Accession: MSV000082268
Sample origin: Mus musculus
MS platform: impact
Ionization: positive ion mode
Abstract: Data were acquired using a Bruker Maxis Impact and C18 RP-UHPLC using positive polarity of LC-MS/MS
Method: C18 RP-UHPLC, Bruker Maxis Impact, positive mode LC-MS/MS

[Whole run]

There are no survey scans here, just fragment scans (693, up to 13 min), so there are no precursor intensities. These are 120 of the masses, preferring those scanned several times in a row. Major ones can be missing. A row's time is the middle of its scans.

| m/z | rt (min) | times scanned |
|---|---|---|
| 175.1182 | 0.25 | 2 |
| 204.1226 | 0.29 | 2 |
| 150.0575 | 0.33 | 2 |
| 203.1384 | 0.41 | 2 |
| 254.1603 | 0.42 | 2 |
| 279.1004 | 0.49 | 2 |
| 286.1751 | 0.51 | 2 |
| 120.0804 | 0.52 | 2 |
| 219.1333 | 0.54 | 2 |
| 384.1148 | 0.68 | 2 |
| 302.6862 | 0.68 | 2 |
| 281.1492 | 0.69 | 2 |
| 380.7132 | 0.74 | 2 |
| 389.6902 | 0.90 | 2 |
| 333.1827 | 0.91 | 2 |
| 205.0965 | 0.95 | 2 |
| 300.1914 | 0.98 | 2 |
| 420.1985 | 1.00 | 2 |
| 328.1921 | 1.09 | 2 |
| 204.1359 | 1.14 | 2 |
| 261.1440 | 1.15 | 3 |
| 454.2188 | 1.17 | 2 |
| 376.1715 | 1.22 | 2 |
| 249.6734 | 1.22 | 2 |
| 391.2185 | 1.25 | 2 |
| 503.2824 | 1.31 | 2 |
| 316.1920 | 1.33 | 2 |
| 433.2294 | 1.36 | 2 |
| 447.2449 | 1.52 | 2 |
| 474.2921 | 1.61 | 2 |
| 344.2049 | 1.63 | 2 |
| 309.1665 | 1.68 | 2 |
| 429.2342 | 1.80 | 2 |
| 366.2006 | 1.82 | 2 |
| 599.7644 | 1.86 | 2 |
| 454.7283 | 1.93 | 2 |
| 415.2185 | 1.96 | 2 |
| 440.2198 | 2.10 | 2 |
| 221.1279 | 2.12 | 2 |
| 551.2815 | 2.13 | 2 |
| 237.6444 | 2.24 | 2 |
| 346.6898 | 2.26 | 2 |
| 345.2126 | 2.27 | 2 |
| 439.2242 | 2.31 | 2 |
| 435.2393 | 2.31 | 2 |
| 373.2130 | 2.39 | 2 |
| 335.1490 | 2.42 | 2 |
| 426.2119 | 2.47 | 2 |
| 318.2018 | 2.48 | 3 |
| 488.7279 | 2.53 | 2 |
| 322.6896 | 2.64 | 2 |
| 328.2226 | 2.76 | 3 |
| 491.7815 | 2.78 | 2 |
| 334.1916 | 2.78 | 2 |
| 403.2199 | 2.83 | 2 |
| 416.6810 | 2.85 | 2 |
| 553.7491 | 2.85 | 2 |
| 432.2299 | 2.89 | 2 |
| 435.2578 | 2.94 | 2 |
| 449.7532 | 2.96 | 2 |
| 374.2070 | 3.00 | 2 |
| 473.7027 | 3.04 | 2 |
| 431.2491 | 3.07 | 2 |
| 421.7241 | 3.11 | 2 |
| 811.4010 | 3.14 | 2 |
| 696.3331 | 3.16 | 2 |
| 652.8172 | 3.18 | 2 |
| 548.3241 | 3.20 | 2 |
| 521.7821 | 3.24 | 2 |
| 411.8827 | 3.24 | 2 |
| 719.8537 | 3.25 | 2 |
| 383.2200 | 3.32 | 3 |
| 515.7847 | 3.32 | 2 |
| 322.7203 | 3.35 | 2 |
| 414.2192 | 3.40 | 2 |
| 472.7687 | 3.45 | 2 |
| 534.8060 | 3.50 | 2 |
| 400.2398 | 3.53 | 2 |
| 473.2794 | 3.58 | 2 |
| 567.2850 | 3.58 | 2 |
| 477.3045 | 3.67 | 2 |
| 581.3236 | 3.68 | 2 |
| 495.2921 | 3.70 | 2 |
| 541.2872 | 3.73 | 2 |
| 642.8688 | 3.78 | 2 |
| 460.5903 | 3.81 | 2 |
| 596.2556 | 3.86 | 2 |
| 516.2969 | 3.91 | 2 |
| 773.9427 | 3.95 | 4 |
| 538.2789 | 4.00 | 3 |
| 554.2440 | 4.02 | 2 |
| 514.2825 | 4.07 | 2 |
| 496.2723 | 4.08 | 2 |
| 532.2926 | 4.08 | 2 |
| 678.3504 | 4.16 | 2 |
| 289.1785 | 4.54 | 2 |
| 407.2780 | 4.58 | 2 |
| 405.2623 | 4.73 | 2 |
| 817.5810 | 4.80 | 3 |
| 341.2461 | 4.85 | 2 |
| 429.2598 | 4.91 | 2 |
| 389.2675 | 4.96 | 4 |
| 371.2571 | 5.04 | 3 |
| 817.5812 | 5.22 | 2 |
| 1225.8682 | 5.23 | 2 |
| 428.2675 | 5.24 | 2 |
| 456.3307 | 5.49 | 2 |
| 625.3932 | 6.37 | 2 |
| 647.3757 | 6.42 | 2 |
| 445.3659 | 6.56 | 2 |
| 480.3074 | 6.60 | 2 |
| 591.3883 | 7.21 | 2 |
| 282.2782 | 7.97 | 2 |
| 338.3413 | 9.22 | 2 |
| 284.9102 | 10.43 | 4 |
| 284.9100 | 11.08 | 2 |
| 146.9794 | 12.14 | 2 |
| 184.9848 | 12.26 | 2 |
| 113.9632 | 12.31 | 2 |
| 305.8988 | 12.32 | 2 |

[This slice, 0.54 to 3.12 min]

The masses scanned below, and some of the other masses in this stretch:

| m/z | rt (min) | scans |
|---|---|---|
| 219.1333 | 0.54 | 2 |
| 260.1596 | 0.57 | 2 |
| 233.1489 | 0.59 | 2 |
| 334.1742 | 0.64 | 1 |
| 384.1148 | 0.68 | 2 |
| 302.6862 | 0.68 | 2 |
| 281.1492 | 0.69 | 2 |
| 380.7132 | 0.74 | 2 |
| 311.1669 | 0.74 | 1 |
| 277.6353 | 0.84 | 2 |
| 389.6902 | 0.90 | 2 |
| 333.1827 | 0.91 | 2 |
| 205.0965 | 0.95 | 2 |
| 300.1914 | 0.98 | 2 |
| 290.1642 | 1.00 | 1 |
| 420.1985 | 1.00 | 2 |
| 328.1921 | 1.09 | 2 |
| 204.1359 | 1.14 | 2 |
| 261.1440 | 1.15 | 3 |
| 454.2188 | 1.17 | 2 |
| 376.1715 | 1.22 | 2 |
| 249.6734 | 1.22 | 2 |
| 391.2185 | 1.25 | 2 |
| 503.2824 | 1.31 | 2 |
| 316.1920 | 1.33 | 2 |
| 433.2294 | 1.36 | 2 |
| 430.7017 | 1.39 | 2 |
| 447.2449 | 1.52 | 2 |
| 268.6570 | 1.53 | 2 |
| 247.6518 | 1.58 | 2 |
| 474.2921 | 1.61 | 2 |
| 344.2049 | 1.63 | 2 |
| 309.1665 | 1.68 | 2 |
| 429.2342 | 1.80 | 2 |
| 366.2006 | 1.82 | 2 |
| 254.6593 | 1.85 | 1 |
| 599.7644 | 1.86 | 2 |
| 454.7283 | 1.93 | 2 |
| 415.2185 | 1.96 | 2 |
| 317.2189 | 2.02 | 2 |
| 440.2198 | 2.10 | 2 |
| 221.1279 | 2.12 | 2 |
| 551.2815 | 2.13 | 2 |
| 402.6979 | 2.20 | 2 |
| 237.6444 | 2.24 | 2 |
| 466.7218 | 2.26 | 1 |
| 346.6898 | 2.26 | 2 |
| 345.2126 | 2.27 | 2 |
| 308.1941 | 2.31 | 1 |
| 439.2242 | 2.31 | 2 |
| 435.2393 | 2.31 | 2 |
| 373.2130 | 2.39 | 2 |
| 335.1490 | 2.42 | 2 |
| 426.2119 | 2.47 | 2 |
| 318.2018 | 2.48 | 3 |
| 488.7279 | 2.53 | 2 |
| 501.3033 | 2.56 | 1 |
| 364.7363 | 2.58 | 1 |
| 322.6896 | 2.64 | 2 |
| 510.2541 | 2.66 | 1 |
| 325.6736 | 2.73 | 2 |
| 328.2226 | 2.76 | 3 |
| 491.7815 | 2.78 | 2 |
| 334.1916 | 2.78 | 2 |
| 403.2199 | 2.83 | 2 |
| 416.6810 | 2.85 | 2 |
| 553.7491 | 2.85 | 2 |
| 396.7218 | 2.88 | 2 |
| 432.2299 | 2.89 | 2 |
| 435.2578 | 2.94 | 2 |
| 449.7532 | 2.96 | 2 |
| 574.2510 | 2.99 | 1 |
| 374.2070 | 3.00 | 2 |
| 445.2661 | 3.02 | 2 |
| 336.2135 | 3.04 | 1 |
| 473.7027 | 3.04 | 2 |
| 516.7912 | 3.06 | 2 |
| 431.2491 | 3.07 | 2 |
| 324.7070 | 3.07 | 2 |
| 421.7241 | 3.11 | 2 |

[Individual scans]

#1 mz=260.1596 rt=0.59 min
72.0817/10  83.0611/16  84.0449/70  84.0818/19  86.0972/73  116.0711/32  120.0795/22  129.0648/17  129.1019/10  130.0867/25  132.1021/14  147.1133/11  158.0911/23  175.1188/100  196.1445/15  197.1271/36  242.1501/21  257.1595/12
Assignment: Ion C11H22N3O4+, likely [M+H]+ of C11H21N3O4; structure open. (p = 0.93). Class: Carboxylic acids and derivatives. This scan alone may not settle the call.
Peak formulas, by exact mass:
197.1271: C10H17N2O2+ (CH5NO2 lost)
158.0911: C6H12N3O2+ (C5H10O2 lost)
132.1021: C6H14NO2+ (C5H8N2O2 lost)
129.0648: C5H9N2O2+ (C6H13NO2 lost)
84.0449: C4H6NO+ (C7H16N2O3 lost)
Candidates for C11H21N3O4 [M+H]+, with the chance of each:
Gln-Leu, CC(C)CC(NC(=O)C(N)CCC(N)=O)C(=O)O: 49%
Gln-Ile, CCC(C)C(NC(=O)C(N)CCC(N)=O)C(=O)O: 4%
not listed: 47%

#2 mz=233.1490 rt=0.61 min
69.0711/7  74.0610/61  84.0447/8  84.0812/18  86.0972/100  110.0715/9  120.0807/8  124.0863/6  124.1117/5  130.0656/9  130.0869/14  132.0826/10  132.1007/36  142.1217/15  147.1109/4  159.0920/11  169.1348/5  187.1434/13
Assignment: Tentative composition C10H21N2O4+. This scan alone may not settle the call.

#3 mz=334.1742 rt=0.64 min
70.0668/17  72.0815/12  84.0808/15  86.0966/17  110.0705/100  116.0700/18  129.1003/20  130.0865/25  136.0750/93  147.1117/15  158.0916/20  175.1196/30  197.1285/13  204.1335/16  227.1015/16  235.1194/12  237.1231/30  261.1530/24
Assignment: Tentative composition C17H24N3O4+. This spectrum alone may not be enough to confirm it. (p = 0.60).
Peak formulas, by exact mass:
237.1231: C12H17N2O3+ (C5H7NO lost)
235.1194: C13H17NO3+•
227.1015: C10H15N2O4+ (C7H9N lost)
204.1335: C8H18N3O3+ (C9H6O lost)
158.0916: C6H12N3O2+ (C11H12O2 lost)
136.0750: C8H10NO+ (C9H14N2O3 lost)
130.0865: C6H12NO2+
116.0700: C5H10NO2+
110.0705: C5H8N3+
86.0966: C5H12N+
84.0808: C5H10N+
Candidates for C17H23N3O4 [M+H]+, with the chance of each:
Ala-Phe-Pro, CC(N)C(=O)NC(Cc1ccccc1)C(=O)N1CCCC1C(=O)O: 13%
Phe-Ala-Pro, CC(NC(=O)C(N)Cc1ccccc1)C(=O)N1CCCC1C(=O)O: 7%
not listed: 80%

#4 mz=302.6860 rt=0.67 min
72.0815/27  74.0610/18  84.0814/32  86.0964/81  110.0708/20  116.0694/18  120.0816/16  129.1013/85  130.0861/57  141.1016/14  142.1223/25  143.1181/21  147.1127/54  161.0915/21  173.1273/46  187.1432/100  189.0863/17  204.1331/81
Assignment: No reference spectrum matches. Formula: undetermined. Low-mass fragments fit 86.0964 C5H12N+.

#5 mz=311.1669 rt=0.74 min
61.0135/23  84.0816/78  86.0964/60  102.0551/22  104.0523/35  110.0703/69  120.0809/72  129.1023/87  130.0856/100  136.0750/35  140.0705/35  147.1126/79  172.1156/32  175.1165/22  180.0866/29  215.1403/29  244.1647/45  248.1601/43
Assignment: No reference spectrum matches. Formula: undetermined. Low-mass fragments fit 140.0705 C7H10NO2+, 130.0856 C6H12NO2+, 110.0703 C5H8N3+, 102.0551 C4H8NO2+, 86.0964 C5H12N+.

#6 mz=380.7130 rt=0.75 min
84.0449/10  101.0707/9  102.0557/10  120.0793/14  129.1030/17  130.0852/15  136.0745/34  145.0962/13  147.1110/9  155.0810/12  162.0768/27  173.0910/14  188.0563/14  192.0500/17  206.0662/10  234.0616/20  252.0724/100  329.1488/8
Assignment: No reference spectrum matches. Formula: undetermined. Low-mass fragments fit 173.0910 C7H13N2O3+, 155.0810 C7H11N2O2+, 145.0962 C6H13N2O2+, 101.0707 C4H9N2O+.

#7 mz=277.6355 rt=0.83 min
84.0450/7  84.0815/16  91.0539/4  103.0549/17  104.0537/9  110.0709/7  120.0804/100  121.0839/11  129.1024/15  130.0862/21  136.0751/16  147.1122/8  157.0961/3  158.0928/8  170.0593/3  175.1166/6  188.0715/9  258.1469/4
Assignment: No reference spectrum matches. Formula: undetermined.

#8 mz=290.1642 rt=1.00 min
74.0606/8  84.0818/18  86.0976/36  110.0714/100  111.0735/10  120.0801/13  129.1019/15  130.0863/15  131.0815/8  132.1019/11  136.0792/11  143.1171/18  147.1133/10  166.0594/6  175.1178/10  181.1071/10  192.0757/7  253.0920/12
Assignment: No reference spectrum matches. Formula: undetermined. Low-mass fragments fit 143.1171 C7H15N2O+, 132.1019 C6H14NO2+, 130.0863 C6H12NO2+.

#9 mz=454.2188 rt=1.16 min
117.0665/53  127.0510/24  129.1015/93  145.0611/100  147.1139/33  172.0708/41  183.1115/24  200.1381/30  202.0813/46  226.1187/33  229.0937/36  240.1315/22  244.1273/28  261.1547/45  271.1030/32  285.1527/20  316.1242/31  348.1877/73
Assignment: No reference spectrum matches. Formula: undetermined.

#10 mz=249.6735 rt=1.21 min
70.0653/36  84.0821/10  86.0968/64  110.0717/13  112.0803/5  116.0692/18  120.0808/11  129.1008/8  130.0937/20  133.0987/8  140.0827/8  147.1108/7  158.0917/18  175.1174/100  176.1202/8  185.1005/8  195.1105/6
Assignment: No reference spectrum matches. Formula: undetermined.

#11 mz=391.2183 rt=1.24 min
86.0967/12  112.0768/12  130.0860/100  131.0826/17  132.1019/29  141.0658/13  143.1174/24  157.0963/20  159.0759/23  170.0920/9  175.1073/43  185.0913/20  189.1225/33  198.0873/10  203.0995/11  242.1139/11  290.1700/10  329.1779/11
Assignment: Tentative composition C16H31N4O7+. (p = 0.66).
Peak formulas, by exact mass:
290.1700: C12H24N3O5+ (C4H7NO2 lost)
189.1225: C8H17N2O3+
185.0913: C8H13N2O3+
170.0920: C7H12N3O2+
159.0759: C6H11N2O3+
157.0963: C7H13N2O2+
143.1174: C7H15N2O+
141.0658: C6H9N2O2+
132.1019: C6H14NO2+
130.0860: C6H12NO2+
86.0967: C5H12N+
Candidates for C16H30N4O7 [M+H]+, with the chance of each:
CC(C)CC(NC(=O)CNC(=O)C(NC(=O)C(N)C(C)O)C(C)O)C(=O)O (in silico): 8%
CCC(C)C(NC(=O)CNC(=O)C(NC(=O)C(N)C(C)O)C(C)O)C(=O)O (in silico): 5%
not listed: 87%

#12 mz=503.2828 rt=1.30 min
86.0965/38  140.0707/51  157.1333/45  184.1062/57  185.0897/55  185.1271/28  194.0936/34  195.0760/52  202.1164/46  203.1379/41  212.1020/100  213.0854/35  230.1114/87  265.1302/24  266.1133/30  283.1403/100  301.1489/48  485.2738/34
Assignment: Ion C21H39N6O8+, likely [M+H]+ of C21H38N6O8; structure open. (p = 0.86). Class: Carboxylic acids and derivatives.
Peak formulas, by exact mass:
301.1489: C12H21N4O5+
283.1403: C14H21NO5+•
213.0854: C9H13N2O4+
212.1020: C9H14N3O3+
203.1379: C9H19N2O3+
195.0760: C9H11N2O3+
194.0936: C11H14O3+•
185.1271: C9H17N2O2+
185.0897: C6H11N5O2+•
157.1333: C8H17N2O+
140.0707: C7H10NO2+
86.0965: C5H12N+
Candidates for C21H38N6O8 [M+H]+, with the chance of each:
CC(C)CC(NC(=O)C(C)NC(=O)C(NC(=O)C(N)CCC(N)=O)C(C)O)C(=O)NC(C)C(=O)O (in silico): 13%
not listed: 87%

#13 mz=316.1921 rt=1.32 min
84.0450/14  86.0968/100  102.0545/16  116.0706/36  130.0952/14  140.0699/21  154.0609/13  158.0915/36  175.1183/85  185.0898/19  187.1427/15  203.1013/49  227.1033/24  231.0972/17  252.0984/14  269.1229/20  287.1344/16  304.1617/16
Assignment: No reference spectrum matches. Formula: undetermined. Low-mass fragments fit 140.0699 C7H10NO2+, 116.0706 C5H10NO2+, 102.0545 C4H8NO2+.

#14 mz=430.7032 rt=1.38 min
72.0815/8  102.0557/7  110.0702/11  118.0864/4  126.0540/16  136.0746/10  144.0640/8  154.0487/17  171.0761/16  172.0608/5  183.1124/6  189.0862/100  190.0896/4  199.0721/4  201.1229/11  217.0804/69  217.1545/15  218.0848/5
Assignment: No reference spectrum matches. Formula: undetermined. Low-mass fragments fit 144.0640 C6H10NO3+, 110.0702 C5H8N3+.

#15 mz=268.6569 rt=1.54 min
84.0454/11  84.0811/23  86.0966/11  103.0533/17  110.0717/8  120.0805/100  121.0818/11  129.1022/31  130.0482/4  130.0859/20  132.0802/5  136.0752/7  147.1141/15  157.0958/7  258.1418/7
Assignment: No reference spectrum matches. Formula: undetermined.

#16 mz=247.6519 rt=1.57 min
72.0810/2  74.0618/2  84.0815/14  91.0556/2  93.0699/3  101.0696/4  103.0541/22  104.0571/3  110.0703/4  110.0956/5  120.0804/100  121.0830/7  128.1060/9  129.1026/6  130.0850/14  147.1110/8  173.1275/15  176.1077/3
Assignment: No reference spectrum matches. Formula: undetermined.

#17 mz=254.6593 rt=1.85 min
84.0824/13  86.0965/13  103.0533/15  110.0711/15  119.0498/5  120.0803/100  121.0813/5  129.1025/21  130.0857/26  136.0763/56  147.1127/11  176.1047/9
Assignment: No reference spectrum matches. Formula: undetermined.

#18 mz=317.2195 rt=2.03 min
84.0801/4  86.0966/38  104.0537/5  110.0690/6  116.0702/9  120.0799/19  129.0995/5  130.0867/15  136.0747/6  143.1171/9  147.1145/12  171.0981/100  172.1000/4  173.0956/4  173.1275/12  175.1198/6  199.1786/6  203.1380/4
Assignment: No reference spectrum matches. Formula: undetermined. Low-mass fragments fit 143.1171 C7H15N2O+, 116.0702 C5H10NO2+, 86.0966 C5H12N+.

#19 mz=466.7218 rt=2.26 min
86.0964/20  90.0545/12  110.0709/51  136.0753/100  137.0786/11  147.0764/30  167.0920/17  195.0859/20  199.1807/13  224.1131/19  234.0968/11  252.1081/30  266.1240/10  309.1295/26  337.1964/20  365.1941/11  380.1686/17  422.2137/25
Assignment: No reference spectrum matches. Formula: undetermined. Low-mass fragments fit 136.0753 C8H10NO+, 90.0545 C3H8NO2+, 86.0964 C5H12N+.

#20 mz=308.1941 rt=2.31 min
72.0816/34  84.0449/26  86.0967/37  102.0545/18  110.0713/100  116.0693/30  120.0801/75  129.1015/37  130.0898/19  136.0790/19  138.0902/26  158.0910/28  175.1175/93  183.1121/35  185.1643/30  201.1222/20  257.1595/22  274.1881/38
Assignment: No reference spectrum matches. Formula: undetermined. Low-mass fragments fit 158.0910 C6H12N3O2+, 116.0693 C5H10NO2+, 102.0545 C4H8NO2+, 86.0967 C5H12N+.

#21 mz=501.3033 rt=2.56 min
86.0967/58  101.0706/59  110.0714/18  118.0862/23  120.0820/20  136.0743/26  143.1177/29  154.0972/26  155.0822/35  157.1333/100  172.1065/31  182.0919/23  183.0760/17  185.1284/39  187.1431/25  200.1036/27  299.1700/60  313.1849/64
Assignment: Ion C22H41N6O7+, likely [M+H]+ of C22H40N6O7; structure open. (p = 0.88). Class: Carboxylic acids and derivatives.
Peak formulas, by exact mass:
313.1849: C14H25N4O4+ (C8H16N2O3 lost)
299.1700: C13H23N4O4+
187.1431: C9H19N2O2+
185.1284: C9H17N2O2+
183.0760: C8H11N2O3+
182.0919: C8H12N3O2+
172.1065: C7H14N3O2+
157.1333: C8H17N2O+
154.0972: C7H12N3O+
143.1177: C7H15N2O+
136.0743: C8H10NO+
118.0862: C5H12NO2+
110.0714: C5H8N3+
101.0706: C4H9N2O+
86.0967: C5H12N+
Candidates for C22H40N6O7 [M+H]+, with the chance of each:
CCC(C)C(NC(=O)C(C)N)C(=O)NC(CCC(N)=O)C(=O)NC(C)C(=O)NC(C(=O)O)C(C)C: 16%
CC(C)CC(NC(=O)C(C)N)C(=O)NC(CCC(N)=O)C(=O)NC(C)C(=O)NC(C(=O)O)C(C)C (in silico): 6%
not listed: 78%

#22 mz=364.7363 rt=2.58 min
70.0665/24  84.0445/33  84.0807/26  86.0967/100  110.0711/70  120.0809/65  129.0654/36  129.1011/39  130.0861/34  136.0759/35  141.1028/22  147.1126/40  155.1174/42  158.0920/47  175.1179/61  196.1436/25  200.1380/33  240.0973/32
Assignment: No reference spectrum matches. Formula: undetermined. Low-mass fragments fit 155.1174 C8H15N2O+, 130.0861 C6H12NO2+, 129.0654 C5H9N2O2+, 86.0967 C5H12N+, 84.0807 C5H10N+, 84.0445 C4H6NO+.

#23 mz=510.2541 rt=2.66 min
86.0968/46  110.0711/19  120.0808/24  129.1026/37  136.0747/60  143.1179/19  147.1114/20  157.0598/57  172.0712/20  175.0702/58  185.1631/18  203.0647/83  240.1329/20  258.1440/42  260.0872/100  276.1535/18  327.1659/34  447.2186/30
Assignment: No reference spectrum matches. Formula: undetermined. Low-mass fragments fit 157.0598 C6H9N2O3+, 143.1179 C7H15N2O+, 86.0968 C5H12N+.

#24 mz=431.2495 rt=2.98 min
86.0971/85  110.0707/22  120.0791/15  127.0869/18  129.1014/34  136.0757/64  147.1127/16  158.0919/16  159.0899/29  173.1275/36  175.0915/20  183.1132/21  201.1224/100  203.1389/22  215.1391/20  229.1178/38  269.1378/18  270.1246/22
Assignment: Ion C19H35N4O7+, likely [M+H]+ of C19H34N4O7; structure open. (p = 0.84).
Peak formulas, by exact mass:
270.1246: C17H18O3+•
269.1378: C14H21O5+ (C5H14N4O2 lost)
229.1178: C10H17N2O4+
203.1389: C9H19N2O3+
201.1224: C9H17N2O3+
173.1275: C8H17N2O2+
159.0899: C10H11N2+
158.0919: C6H12N3O2+
136.0757: C8H10NO+
127.0869: C6H11N2O+
110.0707: C5H8N3+

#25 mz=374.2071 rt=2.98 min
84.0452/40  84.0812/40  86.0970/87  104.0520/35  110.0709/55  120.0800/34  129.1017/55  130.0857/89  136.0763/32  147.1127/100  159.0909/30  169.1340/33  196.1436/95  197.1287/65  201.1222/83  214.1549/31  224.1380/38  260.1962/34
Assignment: Tentative composition C20H28N3O4+. Another ion of the same compound would help confirm this. (p = 0.65).
Peak formulas, by exact mass:
224.1380: C11H18N3O2+ (C9H10O2 lost)
201.1222: C9H17N2O3+ (C11H11NO lost)
196.1436: C10H18N3O+ (C10H10O3 lost)
159.0909: C10H11N2+
130.0857: C6H12NO2+
110.0709: C5H8N3+
84.0812: C5H10N+

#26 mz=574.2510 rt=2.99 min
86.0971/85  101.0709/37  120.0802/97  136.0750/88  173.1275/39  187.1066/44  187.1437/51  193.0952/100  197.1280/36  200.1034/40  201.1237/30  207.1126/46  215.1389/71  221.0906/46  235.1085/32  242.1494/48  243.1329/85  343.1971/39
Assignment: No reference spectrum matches. Formula: undetermined. Low-mass fragments fit 136.0750 C8H10NO+, 101.0709 C4H9N2O+.

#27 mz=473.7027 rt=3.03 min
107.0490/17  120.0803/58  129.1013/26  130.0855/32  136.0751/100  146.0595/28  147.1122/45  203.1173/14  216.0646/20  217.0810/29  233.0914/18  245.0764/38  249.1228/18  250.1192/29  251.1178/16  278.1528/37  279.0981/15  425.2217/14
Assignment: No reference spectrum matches. Formula: undetermined. Low-mass fragments fit 136.0751 C8H10NO+, 107.0490 C7H7O+.

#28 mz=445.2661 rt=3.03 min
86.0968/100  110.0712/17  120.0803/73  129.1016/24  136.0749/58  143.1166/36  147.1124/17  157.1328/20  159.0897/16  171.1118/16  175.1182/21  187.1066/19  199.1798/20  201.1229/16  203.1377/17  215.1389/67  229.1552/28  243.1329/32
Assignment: Ion C20H37N4O7+, likely [M+H]+ of C20H36N4O7; structure open. (p = 0.82).
Peak formulas, by exact mass:
243.1329: C11H19N2O4+
229.1552: C14H19N3+•
215.1389: C10H19N2O3+
203.1377: C9H19N2O3+
201.1229: C9H17N2O3+
199.1798: C11H23N2O+
187.1066: C8H15N2O3+
171.1118: C8H15N2O2+
157.1328: C8H17N2O+
143.1166: C7H15N2O+
136.0749: C8H10NO+
110.0712: C5H8N3+
86.0968: C5H12N+

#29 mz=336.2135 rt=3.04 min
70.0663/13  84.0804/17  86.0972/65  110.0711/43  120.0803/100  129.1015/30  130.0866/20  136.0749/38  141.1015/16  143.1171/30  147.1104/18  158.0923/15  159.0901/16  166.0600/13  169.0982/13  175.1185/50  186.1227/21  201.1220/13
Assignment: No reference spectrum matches. Formula: undetermined. Low-mass fragments fit 159.0901 C10H11N2+, 143.1171 C7H15N2O+, 141.1015 C7H13N2O+, 136.0749 C8H10NO+, 84.0804 C5H10N+.

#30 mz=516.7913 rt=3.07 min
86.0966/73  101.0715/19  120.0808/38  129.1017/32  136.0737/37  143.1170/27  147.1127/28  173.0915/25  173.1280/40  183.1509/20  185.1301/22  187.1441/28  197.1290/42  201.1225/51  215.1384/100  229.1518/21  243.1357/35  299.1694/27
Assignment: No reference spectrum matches. Formula: undetermined. Low-mass fragments fit 86.0966 C5H12N+.

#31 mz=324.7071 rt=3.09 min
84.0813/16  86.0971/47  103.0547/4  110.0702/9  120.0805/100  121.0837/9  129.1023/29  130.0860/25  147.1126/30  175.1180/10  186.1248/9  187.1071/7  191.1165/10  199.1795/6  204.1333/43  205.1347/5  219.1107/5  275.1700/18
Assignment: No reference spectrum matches. Formula: undetermined. Low-mass fragments fit 110.0702 C5H8N3+.

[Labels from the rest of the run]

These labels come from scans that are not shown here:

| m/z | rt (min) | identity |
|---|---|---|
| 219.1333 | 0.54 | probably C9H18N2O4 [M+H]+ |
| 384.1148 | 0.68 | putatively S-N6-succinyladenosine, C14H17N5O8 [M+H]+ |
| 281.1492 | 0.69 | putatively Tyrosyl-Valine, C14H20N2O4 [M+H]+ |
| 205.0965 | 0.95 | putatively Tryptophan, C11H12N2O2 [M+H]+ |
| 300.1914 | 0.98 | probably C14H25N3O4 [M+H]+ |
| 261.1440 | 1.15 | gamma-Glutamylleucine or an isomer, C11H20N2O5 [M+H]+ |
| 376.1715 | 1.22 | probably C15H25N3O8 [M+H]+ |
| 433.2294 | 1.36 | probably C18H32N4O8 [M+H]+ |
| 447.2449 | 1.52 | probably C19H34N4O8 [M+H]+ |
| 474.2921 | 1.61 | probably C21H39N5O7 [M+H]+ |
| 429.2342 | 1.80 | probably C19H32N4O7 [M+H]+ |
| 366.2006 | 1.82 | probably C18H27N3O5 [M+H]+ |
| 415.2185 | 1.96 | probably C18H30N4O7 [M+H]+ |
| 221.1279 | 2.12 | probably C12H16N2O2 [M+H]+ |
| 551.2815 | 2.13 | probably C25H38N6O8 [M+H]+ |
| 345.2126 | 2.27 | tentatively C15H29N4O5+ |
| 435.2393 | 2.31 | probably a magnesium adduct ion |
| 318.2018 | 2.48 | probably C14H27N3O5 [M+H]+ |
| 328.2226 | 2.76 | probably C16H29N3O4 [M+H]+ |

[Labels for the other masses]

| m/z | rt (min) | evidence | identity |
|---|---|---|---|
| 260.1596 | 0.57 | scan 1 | probably C11H21N3O4 [M+H]+ |
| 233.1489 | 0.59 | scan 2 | tentatively C10H21N2O4+ |
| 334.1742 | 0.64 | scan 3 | tentatively C17H24N3O4+ |
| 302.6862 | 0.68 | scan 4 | not assigned |
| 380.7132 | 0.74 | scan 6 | not assigned |
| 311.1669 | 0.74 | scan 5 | not assigned |
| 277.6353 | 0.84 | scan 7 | not assigned |
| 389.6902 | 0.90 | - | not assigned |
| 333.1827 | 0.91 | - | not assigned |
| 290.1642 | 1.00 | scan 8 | not assigned |
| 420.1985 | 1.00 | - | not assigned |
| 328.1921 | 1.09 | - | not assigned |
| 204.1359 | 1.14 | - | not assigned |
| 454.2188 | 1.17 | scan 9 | not assigned |
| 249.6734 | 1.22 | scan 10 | not assigned |
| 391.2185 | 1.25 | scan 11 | tentatively C16H31N4O7+ |
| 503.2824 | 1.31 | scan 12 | probably C21H38N6O8 [M+H]+ |
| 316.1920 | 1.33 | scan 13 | not assigned |
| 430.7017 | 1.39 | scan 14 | not assigned |
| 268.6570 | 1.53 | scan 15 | not assigned |
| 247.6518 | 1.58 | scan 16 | not assigned |
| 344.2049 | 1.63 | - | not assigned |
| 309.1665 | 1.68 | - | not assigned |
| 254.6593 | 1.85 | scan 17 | not assigned |
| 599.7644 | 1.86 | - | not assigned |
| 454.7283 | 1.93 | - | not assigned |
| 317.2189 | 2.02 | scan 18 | not assigned |
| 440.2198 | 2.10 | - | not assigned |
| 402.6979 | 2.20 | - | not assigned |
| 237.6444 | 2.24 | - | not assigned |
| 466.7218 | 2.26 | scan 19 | not assigned |
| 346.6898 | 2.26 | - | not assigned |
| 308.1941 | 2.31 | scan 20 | not assigned |
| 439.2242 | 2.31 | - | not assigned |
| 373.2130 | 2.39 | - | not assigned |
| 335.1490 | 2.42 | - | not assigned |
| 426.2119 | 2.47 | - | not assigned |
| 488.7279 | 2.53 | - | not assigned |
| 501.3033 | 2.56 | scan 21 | probably C22H40N6O7 [M+H]+ |
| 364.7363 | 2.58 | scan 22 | not assigned |
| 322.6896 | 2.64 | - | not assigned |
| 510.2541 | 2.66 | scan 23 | not assigned |
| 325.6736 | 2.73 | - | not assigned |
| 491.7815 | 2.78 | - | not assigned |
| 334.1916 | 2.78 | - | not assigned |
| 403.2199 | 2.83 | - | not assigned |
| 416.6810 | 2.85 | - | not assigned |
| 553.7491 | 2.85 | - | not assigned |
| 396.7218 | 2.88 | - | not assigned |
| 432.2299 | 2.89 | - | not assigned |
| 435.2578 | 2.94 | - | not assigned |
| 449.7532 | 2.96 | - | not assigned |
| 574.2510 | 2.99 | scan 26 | not assigned |
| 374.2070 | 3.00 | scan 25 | tentatively C20H28N3O4+ |
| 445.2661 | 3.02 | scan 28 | probably C20H36N4O7 [M+H]+ |
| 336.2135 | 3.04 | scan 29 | not assigned |
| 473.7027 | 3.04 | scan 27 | not assigned |
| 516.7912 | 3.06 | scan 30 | not assigned |
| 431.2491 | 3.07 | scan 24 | probably C19H34N4O7 [M+H]+ |
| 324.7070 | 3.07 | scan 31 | not assigned |
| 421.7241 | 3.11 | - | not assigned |